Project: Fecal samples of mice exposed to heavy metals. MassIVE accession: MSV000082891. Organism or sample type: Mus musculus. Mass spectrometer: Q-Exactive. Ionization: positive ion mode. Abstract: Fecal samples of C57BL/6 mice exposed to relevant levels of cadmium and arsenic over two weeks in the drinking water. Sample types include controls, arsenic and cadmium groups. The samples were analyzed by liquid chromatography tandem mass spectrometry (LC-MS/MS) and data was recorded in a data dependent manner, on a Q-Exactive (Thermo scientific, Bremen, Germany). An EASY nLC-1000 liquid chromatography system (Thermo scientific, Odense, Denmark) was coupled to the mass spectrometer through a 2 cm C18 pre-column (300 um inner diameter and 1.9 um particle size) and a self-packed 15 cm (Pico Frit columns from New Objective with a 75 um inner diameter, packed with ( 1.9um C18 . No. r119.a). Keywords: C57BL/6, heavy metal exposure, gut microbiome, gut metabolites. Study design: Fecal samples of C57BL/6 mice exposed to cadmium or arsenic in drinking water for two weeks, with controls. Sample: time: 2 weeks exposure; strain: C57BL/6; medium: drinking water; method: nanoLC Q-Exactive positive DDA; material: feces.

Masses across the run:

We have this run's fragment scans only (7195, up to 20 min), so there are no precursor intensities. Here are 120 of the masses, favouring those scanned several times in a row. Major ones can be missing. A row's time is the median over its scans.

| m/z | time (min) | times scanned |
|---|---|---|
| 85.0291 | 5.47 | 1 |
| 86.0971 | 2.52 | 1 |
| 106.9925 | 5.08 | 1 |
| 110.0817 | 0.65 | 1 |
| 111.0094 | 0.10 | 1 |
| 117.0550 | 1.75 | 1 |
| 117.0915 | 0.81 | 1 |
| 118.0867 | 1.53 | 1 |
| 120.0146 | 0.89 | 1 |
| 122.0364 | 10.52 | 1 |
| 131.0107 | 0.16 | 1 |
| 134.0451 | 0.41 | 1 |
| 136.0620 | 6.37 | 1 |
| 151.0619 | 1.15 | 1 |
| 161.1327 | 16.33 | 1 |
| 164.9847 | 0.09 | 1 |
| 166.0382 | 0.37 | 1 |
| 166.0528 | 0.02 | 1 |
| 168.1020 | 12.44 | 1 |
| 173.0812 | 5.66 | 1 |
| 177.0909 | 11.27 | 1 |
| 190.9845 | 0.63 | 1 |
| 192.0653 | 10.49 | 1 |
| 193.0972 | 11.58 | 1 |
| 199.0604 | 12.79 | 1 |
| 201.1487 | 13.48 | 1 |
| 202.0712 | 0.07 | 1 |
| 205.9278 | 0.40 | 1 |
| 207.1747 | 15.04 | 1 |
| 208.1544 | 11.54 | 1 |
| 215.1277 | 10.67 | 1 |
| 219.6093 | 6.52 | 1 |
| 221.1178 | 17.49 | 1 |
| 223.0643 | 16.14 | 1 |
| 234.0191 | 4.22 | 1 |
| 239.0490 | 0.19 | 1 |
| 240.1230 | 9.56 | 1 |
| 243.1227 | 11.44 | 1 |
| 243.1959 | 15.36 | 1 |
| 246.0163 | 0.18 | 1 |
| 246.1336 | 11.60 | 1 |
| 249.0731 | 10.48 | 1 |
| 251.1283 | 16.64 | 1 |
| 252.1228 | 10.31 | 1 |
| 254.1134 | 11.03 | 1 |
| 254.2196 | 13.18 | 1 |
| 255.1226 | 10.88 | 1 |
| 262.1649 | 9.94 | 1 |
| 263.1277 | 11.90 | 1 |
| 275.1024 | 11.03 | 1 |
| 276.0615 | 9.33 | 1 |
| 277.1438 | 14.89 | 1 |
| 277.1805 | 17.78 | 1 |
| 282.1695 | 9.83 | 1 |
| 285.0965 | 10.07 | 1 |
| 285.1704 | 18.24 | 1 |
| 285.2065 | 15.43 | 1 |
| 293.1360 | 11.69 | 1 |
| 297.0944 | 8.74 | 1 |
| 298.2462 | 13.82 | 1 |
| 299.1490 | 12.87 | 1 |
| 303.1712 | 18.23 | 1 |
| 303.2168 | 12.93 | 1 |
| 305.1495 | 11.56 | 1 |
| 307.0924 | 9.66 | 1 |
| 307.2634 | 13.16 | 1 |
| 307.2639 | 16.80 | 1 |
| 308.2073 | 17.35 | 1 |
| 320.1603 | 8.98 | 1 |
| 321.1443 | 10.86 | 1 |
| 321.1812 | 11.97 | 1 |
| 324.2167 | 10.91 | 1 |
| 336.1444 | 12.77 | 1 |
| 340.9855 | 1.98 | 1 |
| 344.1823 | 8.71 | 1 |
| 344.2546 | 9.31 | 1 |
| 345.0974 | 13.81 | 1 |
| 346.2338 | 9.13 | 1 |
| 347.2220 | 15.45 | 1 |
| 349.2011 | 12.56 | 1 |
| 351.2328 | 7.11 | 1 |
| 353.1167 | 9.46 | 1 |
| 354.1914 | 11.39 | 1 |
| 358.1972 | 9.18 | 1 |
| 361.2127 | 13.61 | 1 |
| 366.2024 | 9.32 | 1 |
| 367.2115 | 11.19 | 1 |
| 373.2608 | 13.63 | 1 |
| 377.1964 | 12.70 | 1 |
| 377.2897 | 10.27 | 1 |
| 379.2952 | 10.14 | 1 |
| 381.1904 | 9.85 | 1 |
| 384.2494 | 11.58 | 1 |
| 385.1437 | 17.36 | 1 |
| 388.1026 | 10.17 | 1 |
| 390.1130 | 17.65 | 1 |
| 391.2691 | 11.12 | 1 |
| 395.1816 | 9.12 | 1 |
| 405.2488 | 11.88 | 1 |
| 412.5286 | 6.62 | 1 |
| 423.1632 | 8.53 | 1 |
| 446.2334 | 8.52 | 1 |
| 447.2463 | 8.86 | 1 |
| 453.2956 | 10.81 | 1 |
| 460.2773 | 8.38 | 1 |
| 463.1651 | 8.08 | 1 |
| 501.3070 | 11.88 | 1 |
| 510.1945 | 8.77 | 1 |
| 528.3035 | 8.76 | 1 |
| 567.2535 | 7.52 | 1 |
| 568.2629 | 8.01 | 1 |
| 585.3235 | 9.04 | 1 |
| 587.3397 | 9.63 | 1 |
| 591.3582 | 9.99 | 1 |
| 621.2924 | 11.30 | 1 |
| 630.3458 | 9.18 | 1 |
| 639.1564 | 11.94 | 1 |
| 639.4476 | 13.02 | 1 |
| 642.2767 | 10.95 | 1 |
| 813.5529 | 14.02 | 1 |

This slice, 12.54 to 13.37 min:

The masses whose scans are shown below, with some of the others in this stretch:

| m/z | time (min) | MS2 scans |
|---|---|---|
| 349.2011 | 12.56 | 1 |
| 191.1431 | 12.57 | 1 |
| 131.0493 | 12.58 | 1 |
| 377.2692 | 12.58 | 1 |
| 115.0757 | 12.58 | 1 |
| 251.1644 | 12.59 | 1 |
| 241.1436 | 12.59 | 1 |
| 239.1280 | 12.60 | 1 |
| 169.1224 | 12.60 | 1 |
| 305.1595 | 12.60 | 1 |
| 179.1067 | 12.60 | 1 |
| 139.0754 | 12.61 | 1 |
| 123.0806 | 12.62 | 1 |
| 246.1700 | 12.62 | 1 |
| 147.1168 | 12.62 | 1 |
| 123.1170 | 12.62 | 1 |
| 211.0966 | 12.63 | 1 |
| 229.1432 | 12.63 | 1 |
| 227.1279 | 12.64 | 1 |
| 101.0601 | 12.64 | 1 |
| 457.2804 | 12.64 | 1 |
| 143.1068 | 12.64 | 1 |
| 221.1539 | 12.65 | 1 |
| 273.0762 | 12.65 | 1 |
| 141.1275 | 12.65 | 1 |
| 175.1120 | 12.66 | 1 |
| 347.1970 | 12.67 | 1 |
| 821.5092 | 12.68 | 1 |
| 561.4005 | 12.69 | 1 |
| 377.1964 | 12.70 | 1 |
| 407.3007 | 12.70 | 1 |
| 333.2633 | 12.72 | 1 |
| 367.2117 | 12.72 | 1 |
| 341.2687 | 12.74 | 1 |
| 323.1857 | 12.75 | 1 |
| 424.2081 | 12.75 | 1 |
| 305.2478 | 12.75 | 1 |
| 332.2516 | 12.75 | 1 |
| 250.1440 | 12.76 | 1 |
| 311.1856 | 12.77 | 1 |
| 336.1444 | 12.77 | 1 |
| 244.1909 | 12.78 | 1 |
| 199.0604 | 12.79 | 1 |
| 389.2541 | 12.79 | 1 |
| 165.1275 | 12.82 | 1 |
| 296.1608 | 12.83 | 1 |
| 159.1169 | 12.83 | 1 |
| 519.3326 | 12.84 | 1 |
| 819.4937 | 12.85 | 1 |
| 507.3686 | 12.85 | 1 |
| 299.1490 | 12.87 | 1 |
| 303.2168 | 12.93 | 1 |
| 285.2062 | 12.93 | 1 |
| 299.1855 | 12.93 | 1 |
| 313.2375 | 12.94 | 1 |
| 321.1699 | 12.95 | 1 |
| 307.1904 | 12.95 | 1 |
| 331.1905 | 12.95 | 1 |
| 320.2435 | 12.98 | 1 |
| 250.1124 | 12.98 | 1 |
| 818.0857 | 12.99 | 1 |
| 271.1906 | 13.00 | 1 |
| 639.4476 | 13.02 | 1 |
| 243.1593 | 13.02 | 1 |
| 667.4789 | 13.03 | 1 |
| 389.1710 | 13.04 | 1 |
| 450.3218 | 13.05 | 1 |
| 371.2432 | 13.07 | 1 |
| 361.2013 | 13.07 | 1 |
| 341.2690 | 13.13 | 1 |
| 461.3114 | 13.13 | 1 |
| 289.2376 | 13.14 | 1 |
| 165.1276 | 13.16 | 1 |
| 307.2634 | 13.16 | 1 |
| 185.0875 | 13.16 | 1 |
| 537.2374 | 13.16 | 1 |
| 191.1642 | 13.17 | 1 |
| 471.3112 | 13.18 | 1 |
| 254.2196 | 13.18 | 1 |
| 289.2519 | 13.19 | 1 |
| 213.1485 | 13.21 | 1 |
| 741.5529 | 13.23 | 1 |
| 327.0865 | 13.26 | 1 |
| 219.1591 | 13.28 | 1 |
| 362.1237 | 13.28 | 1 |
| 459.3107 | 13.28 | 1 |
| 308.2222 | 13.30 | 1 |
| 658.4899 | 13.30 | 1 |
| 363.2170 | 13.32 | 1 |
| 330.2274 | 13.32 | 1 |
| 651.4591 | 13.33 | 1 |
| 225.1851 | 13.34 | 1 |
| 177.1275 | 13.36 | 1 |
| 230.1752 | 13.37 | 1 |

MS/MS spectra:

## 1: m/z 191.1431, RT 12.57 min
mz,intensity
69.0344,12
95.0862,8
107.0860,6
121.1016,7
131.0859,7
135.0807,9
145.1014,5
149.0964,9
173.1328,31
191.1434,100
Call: Assigned product ions: 173.1328 C13H17+, 149.0964 C10H13O+, 69.0344 C4H5O+. The ion is C13H19O+. (p = 1.00)

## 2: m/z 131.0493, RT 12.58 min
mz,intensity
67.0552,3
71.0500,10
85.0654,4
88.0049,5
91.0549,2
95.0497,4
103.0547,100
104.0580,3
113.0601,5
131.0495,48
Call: The ion is C9H7O+. (p = 1.00)

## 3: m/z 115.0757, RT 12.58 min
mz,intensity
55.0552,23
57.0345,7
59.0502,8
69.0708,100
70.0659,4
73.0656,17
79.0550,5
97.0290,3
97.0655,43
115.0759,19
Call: Fragment formulas: 97.0655 C6H9O+, 69.0708 C5H9+, 55.0552 C4H7+. The ion is C6H11O2+. (p = 1.00) Likely class: Lactones.

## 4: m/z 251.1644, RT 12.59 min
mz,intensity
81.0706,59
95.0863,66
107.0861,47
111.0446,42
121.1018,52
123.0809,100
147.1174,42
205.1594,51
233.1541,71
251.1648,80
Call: The ion is C15H23O3+. (p = 1.00)

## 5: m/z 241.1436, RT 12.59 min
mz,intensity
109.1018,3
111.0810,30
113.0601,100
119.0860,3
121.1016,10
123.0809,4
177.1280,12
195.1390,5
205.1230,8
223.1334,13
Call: Ion C13H21O4+, likely [M+H]+ of C13H20O4; structure open. (p = 0.79)

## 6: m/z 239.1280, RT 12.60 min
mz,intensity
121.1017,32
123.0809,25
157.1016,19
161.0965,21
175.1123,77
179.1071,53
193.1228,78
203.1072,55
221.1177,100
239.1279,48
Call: Peaks explained: 221.1177 C13H17O3+, 203.1072 C13H15O2+, 193.1228 C12H17O2+, 175.1123 C12H15O+. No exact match. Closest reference: Hydroxyphenyllactic acid, O=C(O)C(O)Cc1ccc(O)cc1 ([M+H]+ 183.0652), shifted by +56.0626 (+C4H8). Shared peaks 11, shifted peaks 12. So [M+H]+ of C13H18O4. Treat the relationship as a lead only.

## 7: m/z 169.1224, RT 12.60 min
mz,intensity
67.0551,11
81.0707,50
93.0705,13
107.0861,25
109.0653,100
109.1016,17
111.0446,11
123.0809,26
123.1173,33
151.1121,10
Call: Peaks explained: 123.1173 C9H15+, 123.0809 C8H11O+, 109.1016 C8H13+, 109.0653 C7H9O+, 107.0861 C8H11+, 81.0707 C6H9+. The ion is C10H17O2+. (p = 1.00)

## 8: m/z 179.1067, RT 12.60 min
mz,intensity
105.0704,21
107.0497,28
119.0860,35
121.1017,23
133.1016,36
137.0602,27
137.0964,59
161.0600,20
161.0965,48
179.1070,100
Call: Fragment formulas: 161.0965 C11H13O+, 137.0964 C9H13O+. The ion is C11H15O2+. (p = 1.00) Likely class: Organooxygen compounds.

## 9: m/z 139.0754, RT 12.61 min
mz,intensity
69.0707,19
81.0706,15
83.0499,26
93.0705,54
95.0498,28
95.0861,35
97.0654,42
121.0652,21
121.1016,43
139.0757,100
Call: Assigned product ions: 97.0654 C6H9O+, 93.0705 C7H9+. Ion C8H11O2+, likely [M+H]+ of C8H10O2; structure open. (p = 0.96)

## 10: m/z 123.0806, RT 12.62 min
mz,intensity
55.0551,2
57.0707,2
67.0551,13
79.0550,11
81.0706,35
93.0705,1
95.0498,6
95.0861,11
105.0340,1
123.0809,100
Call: The ion is C8H11O+. (p = 1.00)

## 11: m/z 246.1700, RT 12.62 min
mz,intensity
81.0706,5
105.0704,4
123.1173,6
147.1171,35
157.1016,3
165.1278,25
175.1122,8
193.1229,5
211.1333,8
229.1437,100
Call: Fragments: 229.1437 C12H21O4+, 147.1171 C11H15+. The ion is C12H24NO4+. (p = 1.00) Likely class: Fatty Acyls.

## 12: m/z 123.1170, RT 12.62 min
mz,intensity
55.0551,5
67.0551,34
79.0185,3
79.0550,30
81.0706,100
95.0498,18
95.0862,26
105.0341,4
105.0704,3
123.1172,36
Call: Assigned product ions: 95.0862 C7H11+, 81.0706 C6H9+, 79.0550 C6H7+, 67.0551 C5H7+. The ion is C9H15+. (p = 1.00)

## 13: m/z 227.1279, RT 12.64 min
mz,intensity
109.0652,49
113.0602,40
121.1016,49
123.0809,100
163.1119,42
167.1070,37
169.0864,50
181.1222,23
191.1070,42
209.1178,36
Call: Assigned ions: 191.1070 C12H15O2+, 169.0864 C9H13O3+, 163.1119 C11H15O+, 123.0809 C8H11O+, 121.1016 C9H13+, 109.0652 C7H9O+. Ion C12H19O4+, likely [M+H]+ of C12H18O4; structure open. (p = 0.82)

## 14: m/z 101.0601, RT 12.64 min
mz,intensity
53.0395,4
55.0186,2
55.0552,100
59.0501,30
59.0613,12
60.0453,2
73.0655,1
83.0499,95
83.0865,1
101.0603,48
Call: Assigned product ions: 83.0499 C5H7O+, 59.0501 C3H7O+, 55.0552 C4H7+. The ion is C5H9O2+. (p = 1.00) Likely class: Lactones. May be an in-source fragment.

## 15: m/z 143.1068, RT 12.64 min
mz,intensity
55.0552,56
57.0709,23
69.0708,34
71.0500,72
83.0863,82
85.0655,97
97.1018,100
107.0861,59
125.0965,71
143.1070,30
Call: Assigned product ions: 97.1018 C7H13+, 85.0655 C5H9O+, 83.0863 C6H11+, 71.0500 C4H7O+. Ion C8H15O2+, likely [M+H]+ of C8H14O2; structure open. (p = 0.82)

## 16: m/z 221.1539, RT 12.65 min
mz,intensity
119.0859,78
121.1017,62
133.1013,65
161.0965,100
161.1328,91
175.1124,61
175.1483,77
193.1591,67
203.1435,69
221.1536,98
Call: Assigned product ions: 161.1328 C12H17+, 161.0965 C11H13O+. The ion is C14H21O2+. (p = 1.00)

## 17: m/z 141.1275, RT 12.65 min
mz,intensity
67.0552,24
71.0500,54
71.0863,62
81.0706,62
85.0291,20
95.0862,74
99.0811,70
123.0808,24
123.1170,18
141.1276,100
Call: Assigned product ions: 99.0811 C6H11O+, 95.0862 C7H11+, 81.0706 C6H9+, 71.0863 C5H11+, 71.0500 C4H7O+, 67.0552 C5H7+. Ion C9H17O+, likely [M+H]+ of C9H16O; structure open. (p = 0.94)

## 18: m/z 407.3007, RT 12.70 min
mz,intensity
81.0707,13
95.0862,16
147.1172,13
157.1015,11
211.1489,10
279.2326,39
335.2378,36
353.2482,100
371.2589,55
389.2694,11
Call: Best ion formula, uncertain: C21H43O7+. A better scan would help confirm this. Some main peaks are unassigned, so the spectrum may be mixed.

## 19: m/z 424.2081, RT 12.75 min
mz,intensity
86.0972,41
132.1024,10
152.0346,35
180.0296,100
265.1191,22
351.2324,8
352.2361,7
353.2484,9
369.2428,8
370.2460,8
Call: Assigned product ions: 265.1191 C13H17N2O4+, 180.0296 C8H6NO4+, 152.0346 C7H6NO3+, 132.1024 C6H14NO2+, 86.0972 C5H12N+. Ion C20H30N3O7+, likely [M+H]+ of C20H29N3O7; structure open. (p = 0.96) Likely class: Carboxylic acids and derivatives.

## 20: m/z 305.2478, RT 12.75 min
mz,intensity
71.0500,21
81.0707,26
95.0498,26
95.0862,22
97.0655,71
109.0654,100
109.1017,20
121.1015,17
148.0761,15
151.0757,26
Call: Assigned ions: 109.0654 C7H9O+, 97.0655 C6H9O+, 81.0707 C6H9+. The ion is C20H33O2+. (p = 0.99)

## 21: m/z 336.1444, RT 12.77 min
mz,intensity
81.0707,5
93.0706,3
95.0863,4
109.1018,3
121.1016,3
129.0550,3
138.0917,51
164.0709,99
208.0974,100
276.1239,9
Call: Fragment formulas: 276.1239 C15H18NO4+, 208.0974 C11H14NO3+, 164.0709 C9H10NO2+, 138.0917 C8H12NO+. The ion is C17H22NO6+. (p = 0.94)

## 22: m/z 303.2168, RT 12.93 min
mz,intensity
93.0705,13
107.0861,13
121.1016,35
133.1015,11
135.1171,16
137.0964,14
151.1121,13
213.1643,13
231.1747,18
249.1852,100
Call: Fragment formulas: 249.1852 C16H25O2+, 231.1747 C16H23O+, 121.1016 C9H13+. Ion C16H31O5+, likely [M+H]+ of C16H30O5; structure open. (p = 0.99) Likely class: Fatty Acyls.

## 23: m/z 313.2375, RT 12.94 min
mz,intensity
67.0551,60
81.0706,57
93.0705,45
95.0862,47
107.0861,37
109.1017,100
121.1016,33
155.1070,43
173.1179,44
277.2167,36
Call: Fragments: 109.1017 C8H13+, 81.0706 C6H9+, 67.0551 C5H7+. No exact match. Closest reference: FA 18:1;O2 ([M+H]+ 315.2530), shifted by -2.0157 (-H2). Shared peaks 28, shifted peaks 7. So [M+H]+ of C18H32O4. Suggests two fewer hydrogens (one more ring or double bond). The link is tentative.

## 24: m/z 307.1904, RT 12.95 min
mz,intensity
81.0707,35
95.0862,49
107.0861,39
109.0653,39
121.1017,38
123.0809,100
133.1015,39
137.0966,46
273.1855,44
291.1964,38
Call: Best ion formula, uncertain: C16H28NaO4+. The call may need more than this one scan. (p = 0.58)

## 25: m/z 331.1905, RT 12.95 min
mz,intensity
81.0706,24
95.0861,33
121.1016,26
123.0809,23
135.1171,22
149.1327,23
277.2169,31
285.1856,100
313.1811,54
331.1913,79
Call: The ion is C20H27O4+. (p = 0.99)

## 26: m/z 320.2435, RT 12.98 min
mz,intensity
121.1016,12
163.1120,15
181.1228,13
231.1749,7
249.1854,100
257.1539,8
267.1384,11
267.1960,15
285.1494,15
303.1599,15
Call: Comes out with scan 22, and the two masses fit one molecule, C16H30O5, as [M+H]+ there and [M+NH4]+ here. That would make the ion C16H34NO5+.

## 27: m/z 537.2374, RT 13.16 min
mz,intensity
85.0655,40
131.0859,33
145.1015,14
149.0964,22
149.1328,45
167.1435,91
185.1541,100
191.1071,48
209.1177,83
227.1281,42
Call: By mass alone: 149.1328 C11H17+, 145.1015 C11H13+, 131.0859 C10H11+, 85.0655 C5H9O+. Candidate ion formulas, none certain: C24H41O11S+, score 0.09.

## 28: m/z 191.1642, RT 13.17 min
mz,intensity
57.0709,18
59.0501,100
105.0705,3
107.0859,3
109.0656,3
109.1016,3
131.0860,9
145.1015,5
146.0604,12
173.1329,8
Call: Fragment formulas: 59.0501 C3H7O+, 57.0709 C4H9+. Ion C10H23O3+, likely [M+H]+ of C10H22O3; structure open. (p = 0.93). Likely class: Organooxygen compounds.
Candidates for C10H22O3 [M+H]+, with the chance of each: 1-(1-butoxypropan-2-yloxy)propan-2-ol, CCCCOCC(C)OCC(C)O (24%) | 2-(2-butoxypropoxy)propan-1-ol, CCCCOC(C)COC(C)CO (5%) | 3-(3-butoxypropoxy)propan-1-ol, CCCCOCCCOCCCO (in silico) (3%) | other (68%)

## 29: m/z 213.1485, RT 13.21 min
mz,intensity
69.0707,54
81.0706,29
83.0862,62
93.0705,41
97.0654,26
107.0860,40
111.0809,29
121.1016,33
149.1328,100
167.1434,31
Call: Fragment formulas: 149.1328 C11H17+, 83.0862 C6H11+. [M+H-H2O]+, C12H22O4, O=C(O)CCCCCCCCCCC(=O)O, Dodecanedioic acid [level 2] The spectrum does not place double bonds or branches. (Lipids and lipid-like molecules > Fatty Acyls)

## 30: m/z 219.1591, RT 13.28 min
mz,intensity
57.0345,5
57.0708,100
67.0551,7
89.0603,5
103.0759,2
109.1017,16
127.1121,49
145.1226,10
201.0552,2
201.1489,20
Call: The precursor loses H2O (water) to 201.1489. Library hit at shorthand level: MG 8:0 | C11H22O4 | [M+H]+. Belongs to monoacylglycerol.

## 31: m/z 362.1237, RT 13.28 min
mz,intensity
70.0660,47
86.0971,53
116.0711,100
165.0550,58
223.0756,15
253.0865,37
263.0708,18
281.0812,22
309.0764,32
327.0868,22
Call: The ion is C18H20NO7+. (p = 0.94)

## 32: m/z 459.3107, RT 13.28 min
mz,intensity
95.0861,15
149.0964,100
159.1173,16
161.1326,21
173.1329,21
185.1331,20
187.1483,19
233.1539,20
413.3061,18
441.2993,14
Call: Peaks explained: 233.1539 C15H21O2+, 173.1329 C13H17+, 161.1326 C12H17+, 149.0964 C10H13O+. The ion is C28H43O5+. (p = 1.00)

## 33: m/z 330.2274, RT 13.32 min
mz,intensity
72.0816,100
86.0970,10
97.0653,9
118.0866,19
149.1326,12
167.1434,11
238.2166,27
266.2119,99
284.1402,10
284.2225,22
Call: Fragment formulas: 284.2225 C16H30NO3+, 266.2119 C16H28NO2+, 238.2166 C15H28NO+, 72.0816 C4H10N+. Ion C17H32NO5+, likely [M+H]+ of C17H31NO5; structure open. (p = 0.98). Likely class: Carboxylic acids and derivatives.
Candidates for C17H31NO5 [M+H]+, with the chance of each: 12-[(1-carboxy-2-methylpropyl)amino]-12-oxododecanoic acid, CC(C)C(NC(=O)CCCCCCCCCCC(=O)O)C(=O)O (in silico) (13%) | other (87%)

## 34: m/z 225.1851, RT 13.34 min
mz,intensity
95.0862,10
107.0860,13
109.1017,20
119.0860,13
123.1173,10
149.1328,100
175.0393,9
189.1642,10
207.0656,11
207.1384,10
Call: The ion is C14H25O2+. (p = 0.99)

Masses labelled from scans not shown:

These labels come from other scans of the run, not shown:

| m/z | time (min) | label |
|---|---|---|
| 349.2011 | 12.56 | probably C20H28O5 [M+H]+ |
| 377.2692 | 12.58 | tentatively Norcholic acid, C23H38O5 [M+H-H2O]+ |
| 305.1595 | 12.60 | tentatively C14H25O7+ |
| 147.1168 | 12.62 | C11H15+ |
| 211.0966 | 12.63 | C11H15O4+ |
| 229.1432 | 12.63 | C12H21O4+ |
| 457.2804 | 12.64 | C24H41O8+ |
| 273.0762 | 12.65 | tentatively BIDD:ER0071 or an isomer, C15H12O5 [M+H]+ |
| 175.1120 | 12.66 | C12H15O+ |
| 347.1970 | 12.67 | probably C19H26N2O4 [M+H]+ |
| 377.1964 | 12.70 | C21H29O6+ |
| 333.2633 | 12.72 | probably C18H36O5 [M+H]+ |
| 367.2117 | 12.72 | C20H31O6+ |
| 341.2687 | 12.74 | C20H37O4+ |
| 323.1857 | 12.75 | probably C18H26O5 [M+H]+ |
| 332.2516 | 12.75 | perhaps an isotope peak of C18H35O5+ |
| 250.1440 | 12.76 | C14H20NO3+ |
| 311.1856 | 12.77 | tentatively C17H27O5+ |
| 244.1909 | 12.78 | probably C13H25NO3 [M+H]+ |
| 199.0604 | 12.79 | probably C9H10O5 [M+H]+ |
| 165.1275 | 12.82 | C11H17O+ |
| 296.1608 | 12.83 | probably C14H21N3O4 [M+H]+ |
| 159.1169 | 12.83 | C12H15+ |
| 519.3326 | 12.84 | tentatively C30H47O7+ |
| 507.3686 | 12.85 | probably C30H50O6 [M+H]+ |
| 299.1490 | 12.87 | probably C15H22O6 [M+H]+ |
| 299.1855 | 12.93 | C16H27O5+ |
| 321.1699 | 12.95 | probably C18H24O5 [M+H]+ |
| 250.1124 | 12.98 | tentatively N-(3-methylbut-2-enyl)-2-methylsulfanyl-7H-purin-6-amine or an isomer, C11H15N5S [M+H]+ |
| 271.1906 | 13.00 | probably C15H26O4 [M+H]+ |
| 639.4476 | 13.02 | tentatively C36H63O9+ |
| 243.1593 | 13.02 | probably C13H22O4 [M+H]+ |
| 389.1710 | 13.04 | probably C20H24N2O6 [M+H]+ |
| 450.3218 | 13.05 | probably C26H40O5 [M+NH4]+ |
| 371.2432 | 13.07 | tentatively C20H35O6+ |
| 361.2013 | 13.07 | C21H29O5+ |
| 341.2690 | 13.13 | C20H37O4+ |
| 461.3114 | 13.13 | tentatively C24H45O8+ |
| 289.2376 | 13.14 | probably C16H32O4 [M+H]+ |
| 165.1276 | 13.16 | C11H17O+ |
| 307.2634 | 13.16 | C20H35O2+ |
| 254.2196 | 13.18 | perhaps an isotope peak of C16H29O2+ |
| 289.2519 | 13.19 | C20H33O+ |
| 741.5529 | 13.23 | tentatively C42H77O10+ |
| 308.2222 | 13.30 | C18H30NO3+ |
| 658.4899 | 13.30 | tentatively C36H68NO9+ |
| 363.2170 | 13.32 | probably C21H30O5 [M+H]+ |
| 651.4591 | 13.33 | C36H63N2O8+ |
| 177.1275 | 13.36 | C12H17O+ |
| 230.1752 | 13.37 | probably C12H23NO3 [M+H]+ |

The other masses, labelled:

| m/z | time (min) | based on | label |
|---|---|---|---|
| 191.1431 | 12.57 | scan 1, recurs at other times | C13H19O+ (perhaps background, or a peak's tail) |
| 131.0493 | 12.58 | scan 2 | C9H7O+ |
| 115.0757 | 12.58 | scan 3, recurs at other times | C6H11O2+ (perhaps background, or a peak's tail) |
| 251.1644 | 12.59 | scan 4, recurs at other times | C15H23O3+ (perhaps background, or a peak's tail) |
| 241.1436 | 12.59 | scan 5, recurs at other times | probably C13H20O4 [M+H]+ (perhaps background, or a peak's tail) |
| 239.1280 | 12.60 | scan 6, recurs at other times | probably C13H18O4 [M+H]+ (perhaps background, or a peak's tail) |
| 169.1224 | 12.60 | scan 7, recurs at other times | C10H17O2+ (perhaps background, or a peak's tail) |
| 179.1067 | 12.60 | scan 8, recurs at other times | C11H15O2+ (perhaps background, or a peak's tail) |
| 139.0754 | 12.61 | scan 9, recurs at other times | probably C8H10O2 [M+H]+ (perhaps background, or a peak's tail) |
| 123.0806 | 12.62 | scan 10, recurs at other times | C8H11O+ (perhaps background, or a peak's tail) |
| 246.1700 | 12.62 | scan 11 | C12H24NO4+ |
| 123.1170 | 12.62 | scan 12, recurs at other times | C9H15+ (perhaps background, or a peak's tail) |
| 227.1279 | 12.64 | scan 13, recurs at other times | probably C12H18O4 [M+H]+ (perhaps background, or a peak's tail) |
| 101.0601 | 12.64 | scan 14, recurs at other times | C5H9O2+ (perhaps background, or a peak's tail) |
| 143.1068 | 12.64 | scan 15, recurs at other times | probably C8H14O2 [M+H]+ (perhaps background, or a peak's tail) |
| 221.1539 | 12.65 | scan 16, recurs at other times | C14H21O2+ (perhaps background, or a peak's tail) |
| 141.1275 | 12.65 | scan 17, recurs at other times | probably C9H16O [M+H]+ (perhaps background, or a peak's tail) |
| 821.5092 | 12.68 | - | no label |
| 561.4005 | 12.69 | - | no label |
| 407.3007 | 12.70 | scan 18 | tentatively C21H43O7+ (the spectrum may be mixed) |
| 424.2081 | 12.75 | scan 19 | probably C20H29N3O7 [M+H]+ |
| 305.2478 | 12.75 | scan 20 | C20H33O2+ |
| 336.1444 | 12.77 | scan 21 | C17H22NO6+ |
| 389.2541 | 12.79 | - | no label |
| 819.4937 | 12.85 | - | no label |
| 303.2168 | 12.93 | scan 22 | probably C16H30O5 [M+H]+ |
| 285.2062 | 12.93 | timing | probably [M+H-H2O]+ of the molecule that gives 303.2168 (C16H30O5) |
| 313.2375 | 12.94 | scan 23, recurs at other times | probably C18H32O4 [M+H]+ (perhaps background, or a peak's tail) |
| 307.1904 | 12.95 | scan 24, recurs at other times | tentatively C16H28NaO4+ (perhaps background, or a peak's tail) |
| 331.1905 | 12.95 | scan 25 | C20H27O4+ |
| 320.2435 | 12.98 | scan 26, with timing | probably [M+NH4]+ of the molecule that gives 303.2168 (C16H30O5) |
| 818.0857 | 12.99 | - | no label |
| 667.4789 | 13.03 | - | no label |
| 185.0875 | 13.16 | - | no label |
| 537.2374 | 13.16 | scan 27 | no label |
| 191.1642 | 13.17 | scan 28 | probably C10H22O3 [M+H]+ |
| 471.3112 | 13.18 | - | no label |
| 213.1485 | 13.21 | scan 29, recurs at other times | putatively Dodecanedioic acid or an isomer, C12H22O4 [M+H-H2O]+ (perhaps background, or a peak's tail) |
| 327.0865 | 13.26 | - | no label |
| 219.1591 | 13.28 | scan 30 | putatively MG 8:0, C11H22O4 [M+H]+ |
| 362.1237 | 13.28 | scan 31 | C18H20NO7+ |
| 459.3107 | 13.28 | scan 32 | C28H43O5+ |
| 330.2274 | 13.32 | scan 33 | probably C17H31NO5 [M+H]+ |
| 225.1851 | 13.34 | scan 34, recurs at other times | C14H25O2+ (perhaps background, or a peak's tail) |

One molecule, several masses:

- At 12.93 min, 3 masses probably come from one molecule, C16H30O5: 303.2168 [M+H]+, 320.2435 [M+NH4]+ and 285.2062 [M+H-H2O]+.